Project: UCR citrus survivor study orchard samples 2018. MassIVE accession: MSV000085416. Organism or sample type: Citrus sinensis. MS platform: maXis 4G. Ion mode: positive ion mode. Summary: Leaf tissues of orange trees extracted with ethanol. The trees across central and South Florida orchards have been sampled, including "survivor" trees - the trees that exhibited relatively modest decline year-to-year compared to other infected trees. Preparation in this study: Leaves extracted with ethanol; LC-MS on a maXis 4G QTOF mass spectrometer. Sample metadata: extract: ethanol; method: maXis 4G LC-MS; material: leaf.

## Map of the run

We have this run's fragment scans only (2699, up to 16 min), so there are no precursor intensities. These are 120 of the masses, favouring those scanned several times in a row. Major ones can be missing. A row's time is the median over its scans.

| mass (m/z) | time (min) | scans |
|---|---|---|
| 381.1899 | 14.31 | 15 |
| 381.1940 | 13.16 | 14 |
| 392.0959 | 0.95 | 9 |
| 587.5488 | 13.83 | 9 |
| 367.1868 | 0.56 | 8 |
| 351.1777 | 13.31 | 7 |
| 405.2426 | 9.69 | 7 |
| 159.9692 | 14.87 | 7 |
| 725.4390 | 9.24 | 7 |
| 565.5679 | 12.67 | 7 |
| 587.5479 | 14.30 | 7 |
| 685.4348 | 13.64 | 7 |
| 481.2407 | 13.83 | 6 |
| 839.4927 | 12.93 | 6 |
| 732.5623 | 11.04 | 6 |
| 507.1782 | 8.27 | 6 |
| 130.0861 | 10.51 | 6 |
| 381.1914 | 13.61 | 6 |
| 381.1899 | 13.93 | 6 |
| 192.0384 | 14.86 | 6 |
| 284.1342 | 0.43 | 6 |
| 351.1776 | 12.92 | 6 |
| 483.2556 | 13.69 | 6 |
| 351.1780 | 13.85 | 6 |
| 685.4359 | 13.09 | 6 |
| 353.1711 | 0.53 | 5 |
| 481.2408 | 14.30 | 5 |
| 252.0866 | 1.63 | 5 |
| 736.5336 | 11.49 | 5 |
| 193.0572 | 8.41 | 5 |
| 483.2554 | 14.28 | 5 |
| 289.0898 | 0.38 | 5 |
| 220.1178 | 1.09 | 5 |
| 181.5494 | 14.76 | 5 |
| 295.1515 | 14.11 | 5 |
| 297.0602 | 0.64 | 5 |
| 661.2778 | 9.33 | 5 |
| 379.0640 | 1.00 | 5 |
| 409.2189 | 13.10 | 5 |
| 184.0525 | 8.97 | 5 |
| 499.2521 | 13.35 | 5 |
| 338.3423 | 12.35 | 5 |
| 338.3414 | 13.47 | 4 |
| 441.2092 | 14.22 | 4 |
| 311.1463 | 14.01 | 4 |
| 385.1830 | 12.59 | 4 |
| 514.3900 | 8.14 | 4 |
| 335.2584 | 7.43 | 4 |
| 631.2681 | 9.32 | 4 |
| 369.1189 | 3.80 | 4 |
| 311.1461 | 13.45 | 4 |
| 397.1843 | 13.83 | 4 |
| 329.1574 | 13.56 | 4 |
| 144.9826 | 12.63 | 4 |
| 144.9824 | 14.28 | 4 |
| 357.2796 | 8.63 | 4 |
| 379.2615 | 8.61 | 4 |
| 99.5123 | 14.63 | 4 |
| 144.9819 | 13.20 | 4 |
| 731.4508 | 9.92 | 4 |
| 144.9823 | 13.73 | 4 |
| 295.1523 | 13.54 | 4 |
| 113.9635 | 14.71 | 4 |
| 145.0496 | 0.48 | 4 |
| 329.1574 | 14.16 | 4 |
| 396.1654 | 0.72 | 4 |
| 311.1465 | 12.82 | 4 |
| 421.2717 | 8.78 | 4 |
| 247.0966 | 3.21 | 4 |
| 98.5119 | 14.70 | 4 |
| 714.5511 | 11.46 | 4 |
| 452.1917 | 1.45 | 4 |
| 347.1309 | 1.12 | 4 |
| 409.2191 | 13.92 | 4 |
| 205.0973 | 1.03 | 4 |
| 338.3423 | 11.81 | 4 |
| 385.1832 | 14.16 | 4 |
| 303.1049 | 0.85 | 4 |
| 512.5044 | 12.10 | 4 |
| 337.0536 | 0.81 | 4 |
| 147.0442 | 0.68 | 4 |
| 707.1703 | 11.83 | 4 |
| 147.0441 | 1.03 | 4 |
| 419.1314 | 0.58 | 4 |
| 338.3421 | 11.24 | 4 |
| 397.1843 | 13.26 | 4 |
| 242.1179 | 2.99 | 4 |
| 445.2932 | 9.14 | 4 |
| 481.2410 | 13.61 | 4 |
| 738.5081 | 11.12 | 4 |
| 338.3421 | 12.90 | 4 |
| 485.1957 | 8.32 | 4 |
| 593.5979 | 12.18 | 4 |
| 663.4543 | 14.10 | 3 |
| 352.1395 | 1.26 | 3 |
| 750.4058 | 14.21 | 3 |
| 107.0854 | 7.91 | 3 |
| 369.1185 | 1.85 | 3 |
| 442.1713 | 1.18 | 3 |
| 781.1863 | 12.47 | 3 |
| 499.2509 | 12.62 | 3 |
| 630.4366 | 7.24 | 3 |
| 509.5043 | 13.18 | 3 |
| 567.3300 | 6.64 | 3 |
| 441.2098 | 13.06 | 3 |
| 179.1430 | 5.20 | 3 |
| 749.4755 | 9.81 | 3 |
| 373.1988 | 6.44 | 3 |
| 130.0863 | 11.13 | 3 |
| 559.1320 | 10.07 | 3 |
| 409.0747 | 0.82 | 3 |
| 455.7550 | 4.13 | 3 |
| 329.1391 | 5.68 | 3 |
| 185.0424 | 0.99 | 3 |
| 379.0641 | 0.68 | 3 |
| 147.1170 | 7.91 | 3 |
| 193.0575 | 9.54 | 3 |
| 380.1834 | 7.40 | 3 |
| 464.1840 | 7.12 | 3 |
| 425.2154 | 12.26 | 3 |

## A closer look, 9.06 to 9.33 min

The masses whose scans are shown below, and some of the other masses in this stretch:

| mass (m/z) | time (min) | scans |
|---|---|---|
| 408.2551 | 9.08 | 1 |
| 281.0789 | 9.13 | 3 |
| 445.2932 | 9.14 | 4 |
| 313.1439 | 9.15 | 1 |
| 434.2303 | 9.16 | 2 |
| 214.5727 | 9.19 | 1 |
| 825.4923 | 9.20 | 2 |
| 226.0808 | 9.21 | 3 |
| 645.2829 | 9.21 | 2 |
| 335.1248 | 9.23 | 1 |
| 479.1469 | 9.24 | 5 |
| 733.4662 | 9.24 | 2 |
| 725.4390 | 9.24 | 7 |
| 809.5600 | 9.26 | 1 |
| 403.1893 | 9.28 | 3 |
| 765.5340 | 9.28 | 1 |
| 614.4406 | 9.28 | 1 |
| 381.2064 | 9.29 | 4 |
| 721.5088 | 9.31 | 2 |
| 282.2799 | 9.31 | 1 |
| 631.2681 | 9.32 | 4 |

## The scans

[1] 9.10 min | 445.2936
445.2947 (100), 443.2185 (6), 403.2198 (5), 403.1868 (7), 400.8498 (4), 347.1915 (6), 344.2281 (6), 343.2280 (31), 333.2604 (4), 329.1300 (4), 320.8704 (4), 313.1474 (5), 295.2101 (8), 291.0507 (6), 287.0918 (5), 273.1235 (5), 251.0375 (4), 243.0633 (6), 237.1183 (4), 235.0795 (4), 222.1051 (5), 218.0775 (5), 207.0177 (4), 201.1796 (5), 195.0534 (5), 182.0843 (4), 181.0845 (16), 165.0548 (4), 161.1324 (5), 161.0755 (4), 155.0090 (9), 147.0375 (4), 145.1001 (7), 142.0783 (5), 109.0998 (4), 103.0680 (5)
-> Best ion formula, uncertain: C25H42NaO5+. A better scan would help confirm this.

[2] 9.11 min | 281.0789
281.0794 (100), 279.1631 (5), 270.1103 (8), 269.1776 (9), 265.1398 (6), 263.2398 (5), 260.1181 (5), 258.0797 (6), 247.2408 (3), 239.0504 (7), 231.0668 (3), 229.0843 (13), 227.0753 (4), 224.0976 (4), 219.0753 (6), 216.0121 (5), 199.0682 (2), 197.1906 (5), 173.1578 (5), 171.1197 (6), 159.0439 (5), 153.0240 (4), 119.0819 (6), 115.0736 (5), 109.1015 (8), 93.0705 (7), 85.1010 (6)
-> Best ion formula, uncertain: C15H14NaO4+. A better scan would help confirm this.

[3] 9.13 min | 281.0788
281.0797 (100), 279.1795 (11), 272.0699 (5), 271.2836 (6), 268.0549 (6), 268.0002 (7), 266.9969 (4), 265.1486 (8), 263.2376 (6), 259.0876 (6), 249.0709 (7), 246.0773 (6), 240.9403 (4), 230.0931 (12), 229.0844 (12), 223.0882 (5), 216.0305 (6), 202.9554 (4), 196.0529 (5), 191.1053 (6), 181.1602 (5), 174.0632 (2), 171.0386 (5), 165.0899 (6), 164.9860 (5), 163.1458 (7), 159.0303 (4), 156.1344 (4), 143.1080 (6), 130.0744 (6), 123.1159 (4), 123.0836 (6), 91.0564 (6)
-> Best ion formula, uncertain: C15H14NaO4+.

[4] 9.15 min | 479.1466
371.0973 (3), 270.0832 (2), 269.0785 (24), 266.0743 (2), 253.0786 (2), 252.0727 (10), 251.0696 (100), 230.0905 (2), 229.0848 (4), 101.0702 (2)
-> Best ion formula, uncertain: C28H24NaO6+. A better scan would help confirm this.
Fragment ions: m/z 251.0696 C16H11O3+ | m/z 269.0785 C14H14NaO4+

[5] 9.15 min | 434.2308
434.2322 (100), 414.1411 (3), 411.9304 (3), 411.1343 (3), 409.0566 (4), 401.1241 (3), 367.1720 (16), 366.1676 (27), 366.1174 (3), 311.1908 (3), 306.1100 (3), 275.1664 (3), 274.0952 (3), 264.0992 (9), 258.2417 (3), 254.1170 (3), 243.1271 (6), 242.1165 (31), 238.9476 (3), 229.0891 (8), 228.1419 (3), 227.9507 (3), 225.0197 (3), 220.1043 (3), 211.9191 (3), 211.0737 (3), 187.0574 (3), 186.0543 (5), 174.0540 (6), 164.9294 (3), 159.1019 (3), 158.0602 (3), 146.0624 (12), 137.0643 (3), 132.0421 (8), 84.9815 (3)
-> Best ion formula, uncertain: C23H28N7O2+.
Possible structures for C23H27N7O2 [M+H]+ (probability): CC(=O)c1cc2cnc(Nc3ccc(N4CCNCC4)cn3)nc2n(C2CCCC2)c1=O (0.37) | not listed (0.63)
Fragment ions: m/z 132.0421 C6H4N4+• | m/z 158.0602 C10H8NO+ | m/z 186.0543 C11H8NO2+ | m/z 211.0737 C10H7N6+ | m/z 229.0891 C17H11N+• | m/z 254.1170 C16H16NO2+ | m/z 264.0992 C13H10N7+ | m/z 274.0952 C15H10N6+• | m/z 306.1100 C15H12N7O+ | m/z 366.1676 C18H20N7O2+ | m/z 434.2322 C23H28N7O2+ (precursor)

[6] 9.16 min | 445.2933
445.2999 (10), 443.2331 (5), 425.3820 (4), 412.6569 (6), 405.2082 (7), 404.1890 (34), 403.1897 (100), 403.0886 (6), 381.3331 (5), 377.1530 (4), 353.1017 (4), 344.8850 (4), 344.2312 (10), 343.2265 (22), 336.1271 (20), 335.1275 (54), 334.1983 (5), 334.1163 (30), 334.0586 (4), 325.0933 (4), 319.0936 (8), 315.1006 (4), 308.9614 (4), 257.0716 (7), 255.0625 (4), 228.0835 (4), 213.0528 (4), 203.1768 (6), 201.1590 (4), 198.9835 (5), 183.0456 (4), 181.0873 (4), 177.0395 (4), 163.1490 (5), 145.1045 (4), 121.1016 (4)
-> C25H42NaO5+; most likely C25H42O5 as [M+Na]+. No structure assigned. Some main peaks are unassigned, so the spectrum may be mixed.

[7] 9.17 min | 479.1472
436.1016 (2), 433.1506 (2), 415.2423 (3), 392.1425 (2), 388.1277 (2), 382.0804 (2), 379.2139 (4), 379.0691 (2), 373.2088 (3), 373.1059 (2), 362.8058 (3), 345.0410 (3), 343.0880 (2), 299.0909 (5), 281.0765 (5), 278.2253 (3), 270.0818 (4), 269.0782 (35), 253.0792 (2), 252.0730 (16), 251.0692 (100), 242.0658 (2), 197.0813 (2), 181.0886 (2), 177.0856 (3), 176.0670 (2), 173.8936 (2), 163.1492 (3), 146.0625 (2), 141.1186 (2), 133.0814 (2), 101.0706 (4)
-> The ion is C28H24NaO6+.
Fragment ions: m/z 269.0782 C14H14NaO4+ | m/z 299.0909 C17H15O5+

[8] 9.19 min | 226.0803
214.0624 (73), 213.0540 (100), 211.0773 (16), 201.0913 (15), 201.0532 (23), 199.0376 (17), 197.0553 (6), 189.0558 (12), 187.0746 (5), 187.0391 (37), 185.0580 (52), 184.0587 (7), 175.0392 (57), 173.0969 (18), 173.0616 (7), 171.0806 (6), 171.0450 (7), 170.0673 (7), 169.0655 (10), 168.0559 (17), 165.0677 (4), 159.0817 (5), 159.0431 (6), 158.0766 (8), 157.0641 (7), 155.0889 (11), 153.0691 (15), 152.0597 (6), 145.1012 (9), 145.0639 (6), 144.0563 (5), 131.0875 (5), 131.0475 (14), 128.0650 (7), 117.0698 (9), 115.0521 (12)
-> No confident formula. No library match.

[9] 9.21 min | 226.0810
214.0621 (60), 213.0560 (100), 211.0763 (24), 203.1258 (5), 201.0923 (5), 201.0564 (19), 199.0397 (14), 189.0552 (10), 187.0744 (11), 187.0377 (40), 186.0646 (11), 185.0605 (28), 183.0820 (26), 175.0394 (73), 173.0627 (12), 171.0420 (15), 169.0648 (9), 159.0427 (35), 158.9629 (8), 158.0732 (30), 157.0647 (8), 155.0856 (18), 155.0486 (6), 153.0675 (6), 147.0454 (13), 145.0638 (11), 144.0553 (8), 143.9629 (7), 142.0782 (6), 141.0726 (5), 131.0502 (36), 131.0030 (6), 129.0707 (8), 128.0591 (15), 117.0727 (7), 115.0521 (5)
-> Fragments with one fitting formula: 155.0856 C12H11+. No confident formula. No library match.

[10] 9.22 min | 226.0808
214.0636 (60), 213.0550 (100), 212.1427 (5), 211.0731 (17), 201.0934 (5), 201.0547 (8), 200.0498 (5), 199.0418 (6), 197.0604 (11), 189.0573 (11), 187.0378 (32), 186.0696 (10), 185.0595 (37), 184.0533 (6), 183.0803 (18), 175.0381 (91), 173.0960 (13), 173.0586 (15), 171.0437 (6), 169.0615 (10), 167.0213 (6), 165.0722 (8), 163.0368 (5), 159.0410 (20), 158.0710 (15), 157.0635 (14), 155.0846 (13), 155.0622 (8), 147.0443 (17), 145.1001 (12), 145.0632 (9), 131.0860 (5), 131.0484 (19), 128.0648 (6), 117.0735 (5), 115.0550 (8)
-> Fragments with one fitting formula: 158.0710 C9H8N3+. No confident formula. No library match.

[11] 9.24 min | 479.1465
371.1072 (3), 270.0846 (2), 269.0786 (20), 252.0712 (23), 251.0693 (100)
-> The ion is C28H24NaO6+.
Fragment ions: m/z 269.0786 C14H14NaO4+

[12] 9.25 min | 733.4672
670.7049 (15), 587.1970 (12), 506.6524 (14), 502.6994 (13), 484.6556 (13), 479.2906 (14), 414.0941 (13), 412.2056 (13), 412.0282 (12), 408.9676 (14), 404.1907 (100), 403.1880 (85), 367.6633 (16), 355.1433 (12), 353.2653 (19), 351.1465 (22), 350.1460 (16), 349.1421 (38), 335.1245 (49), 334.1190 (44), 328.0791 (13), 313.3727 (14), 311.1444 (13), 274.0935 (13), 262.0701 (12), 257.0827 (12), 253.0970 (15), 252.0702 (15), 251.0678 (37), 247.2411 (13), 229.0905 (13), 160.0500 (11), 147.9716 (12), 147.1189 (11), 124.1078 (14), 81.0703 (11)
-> Fragments with one fitting formula: 81.0703 C6H9+. No confident formula. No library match.

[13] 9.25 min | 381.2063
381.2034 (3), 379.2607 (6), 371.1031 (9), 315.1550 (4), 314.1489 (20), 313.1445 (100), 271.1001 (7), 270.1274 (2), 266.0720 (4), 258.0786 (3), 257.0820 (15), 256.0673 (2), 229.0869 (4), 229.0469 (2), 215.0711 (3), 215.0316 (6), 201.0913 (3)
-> Best ion formula, uncertain: C24H29O4+. A better scan would help confirm this.
Fragment ions: m/z 257.0820 C15H13O4+ | m/z 313.1445 C19H21O4+ | m/z 381.2034 C24H29O4+ (precursor)

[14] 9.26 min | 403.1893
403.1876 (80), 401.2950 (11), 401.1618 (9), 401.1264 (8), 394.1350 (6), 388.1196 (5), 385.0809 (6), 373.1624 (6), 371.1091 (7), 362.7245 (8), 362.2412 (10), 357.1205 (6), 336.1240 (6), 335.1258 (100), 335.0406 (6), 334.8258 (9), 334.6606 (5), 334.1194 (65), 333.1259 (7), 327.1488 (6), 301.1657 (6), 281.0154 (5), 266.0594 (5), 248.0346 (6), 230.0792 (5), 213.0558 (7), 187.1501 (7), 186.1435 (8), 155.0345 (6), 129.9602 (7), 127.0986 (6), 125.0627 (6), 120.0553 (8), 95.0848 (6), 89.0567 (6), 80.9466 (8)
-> C24H28NaO4+; most likely C24H28O4 as [M+Na]+. No structure assigned. A better scan would help confirm this.
Fragment ions: m/z 95.0848 C7H11+ | m/z 155.0345 C7H7O4+ | m/z 213.0558 C13H9O3+ | m/z 335.1258 C19H20NaO4+ | m/z 403.1876 C24H28NaO4+ (precursor)

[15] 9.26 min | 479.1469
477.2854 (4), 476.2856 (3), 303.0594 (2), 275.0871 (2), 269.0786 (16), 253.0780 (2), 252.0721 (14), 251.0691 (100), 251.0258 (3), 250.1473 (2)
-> Best ion formula, uncertain: C28H24NaO6+. A better scan would help confirm this.
Fragment ions: m/z 251.0691 C14H12NaO3+ | m/z 269.0786 C14H14NaO4+

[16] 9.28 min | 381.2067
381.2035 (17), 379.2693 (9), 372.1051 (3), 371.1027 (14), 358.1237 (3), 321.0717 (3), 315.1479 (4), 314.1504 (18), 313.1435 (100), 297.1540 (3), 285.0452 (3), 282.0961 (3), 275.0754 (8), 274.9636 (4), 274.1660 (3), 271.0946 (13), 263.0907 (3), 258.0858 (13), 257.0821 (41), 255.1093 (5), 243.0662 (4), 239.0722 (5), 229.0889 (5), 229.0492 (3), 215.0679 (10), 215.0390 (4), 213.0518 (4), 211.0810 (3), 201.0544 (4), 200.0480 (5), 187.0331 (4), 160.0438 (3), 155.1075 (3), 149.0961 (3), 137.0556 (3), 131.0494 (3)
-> Best ion formula, uncertain: C24H29O4+. A better scan would help confirm this.
Fragment ions: m/z 201.0544 C12H9O3+ | m/z 243.0662 C14H11O4+ | m/z 257.0821 C15H13O4+ | m/z 313.1435 C19H21O4+ | m/z 314.1504 C19H22O4+• | m/z 381.2035 C24H29O4+ (precursor)

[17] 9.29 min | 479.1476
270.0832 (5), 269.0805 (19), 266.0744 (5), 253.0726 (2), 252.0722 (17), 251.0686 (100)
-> The ion is C28H24NaO6+.
Fragment ions: m/z 251.0686 C14H12NaO3+ | m/z 269.0805 C16H13O4+

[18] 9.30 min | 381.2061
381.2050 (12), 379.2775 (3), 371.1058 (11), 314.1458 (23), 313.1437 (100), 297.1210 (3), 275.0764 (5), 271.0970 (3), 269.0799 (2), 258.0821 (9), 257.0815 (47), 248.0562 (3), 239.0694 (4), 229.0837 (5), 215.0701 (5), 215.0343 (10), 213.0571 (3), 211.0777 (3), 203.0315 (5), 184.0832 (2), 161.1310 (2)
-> Best ion formula, uncertain: C22H30NaO4+. A better scan would help confirm this.

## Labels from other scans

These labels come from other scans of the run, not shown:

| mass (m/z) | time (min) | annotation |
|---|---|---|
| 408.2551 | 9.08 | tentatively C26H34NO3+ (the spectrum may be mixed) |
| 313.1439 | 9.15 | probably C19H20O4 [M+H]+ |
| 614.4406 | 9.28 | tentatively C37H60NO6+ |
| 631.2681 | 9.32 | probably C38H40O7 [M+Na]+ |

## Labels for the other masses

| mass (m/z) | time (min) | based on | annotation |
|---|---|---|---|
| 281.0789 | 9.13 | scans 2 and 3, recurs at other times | tentatively C15H14NaO4+ (perhaps background, or a peak's tail) |
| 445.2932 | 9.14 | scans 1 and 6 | probably C25H42O5 [M+Na]+ (the spectrum may be mixed) |
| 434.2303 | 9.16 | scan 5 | tentatively C23H28N7O2+ |
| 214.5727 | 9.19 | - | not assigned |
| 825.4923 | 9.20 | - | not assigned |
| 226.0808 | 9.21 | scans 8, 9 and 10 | not assigned |
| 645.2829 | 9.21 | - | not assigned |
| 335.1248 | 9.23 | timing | probably [M+Na]+ of the molecule that gives 313.1439 (C19H20O4) |
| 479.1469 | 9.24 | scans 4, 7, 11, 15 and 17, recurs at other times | tentatively C28H24NaO6+ (perhaps background, or a peak's tail) |
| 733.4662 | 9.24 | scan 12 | not assigned |
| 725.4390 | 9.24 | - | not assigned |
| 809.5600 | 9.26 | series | likely an ethoxylated polymer, one of a series 44.026 Da apart in neutral mass |
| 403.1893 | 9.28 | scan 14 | probably C24H28O4 [M+Na]+ |
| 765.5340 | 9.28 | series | likely an ethoxylated polymer, one of a series 44.026 Da apart in neutral mass |
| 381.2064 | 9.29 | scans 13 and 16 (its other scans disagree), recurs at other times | tentatively C24H29O4+ (perhaps background, or a peak's tail) |
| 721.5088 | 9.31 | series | likely an ethoxylated polymer, one of a series 44.026 Da apart in neutral mass |
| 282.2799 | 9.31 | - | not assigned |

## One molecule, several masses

- At 9.15 min, 2 masses probably come from one molecule, C19H20O4: 313.1439 [M+H]+ and 335.1248 [M+Na]+.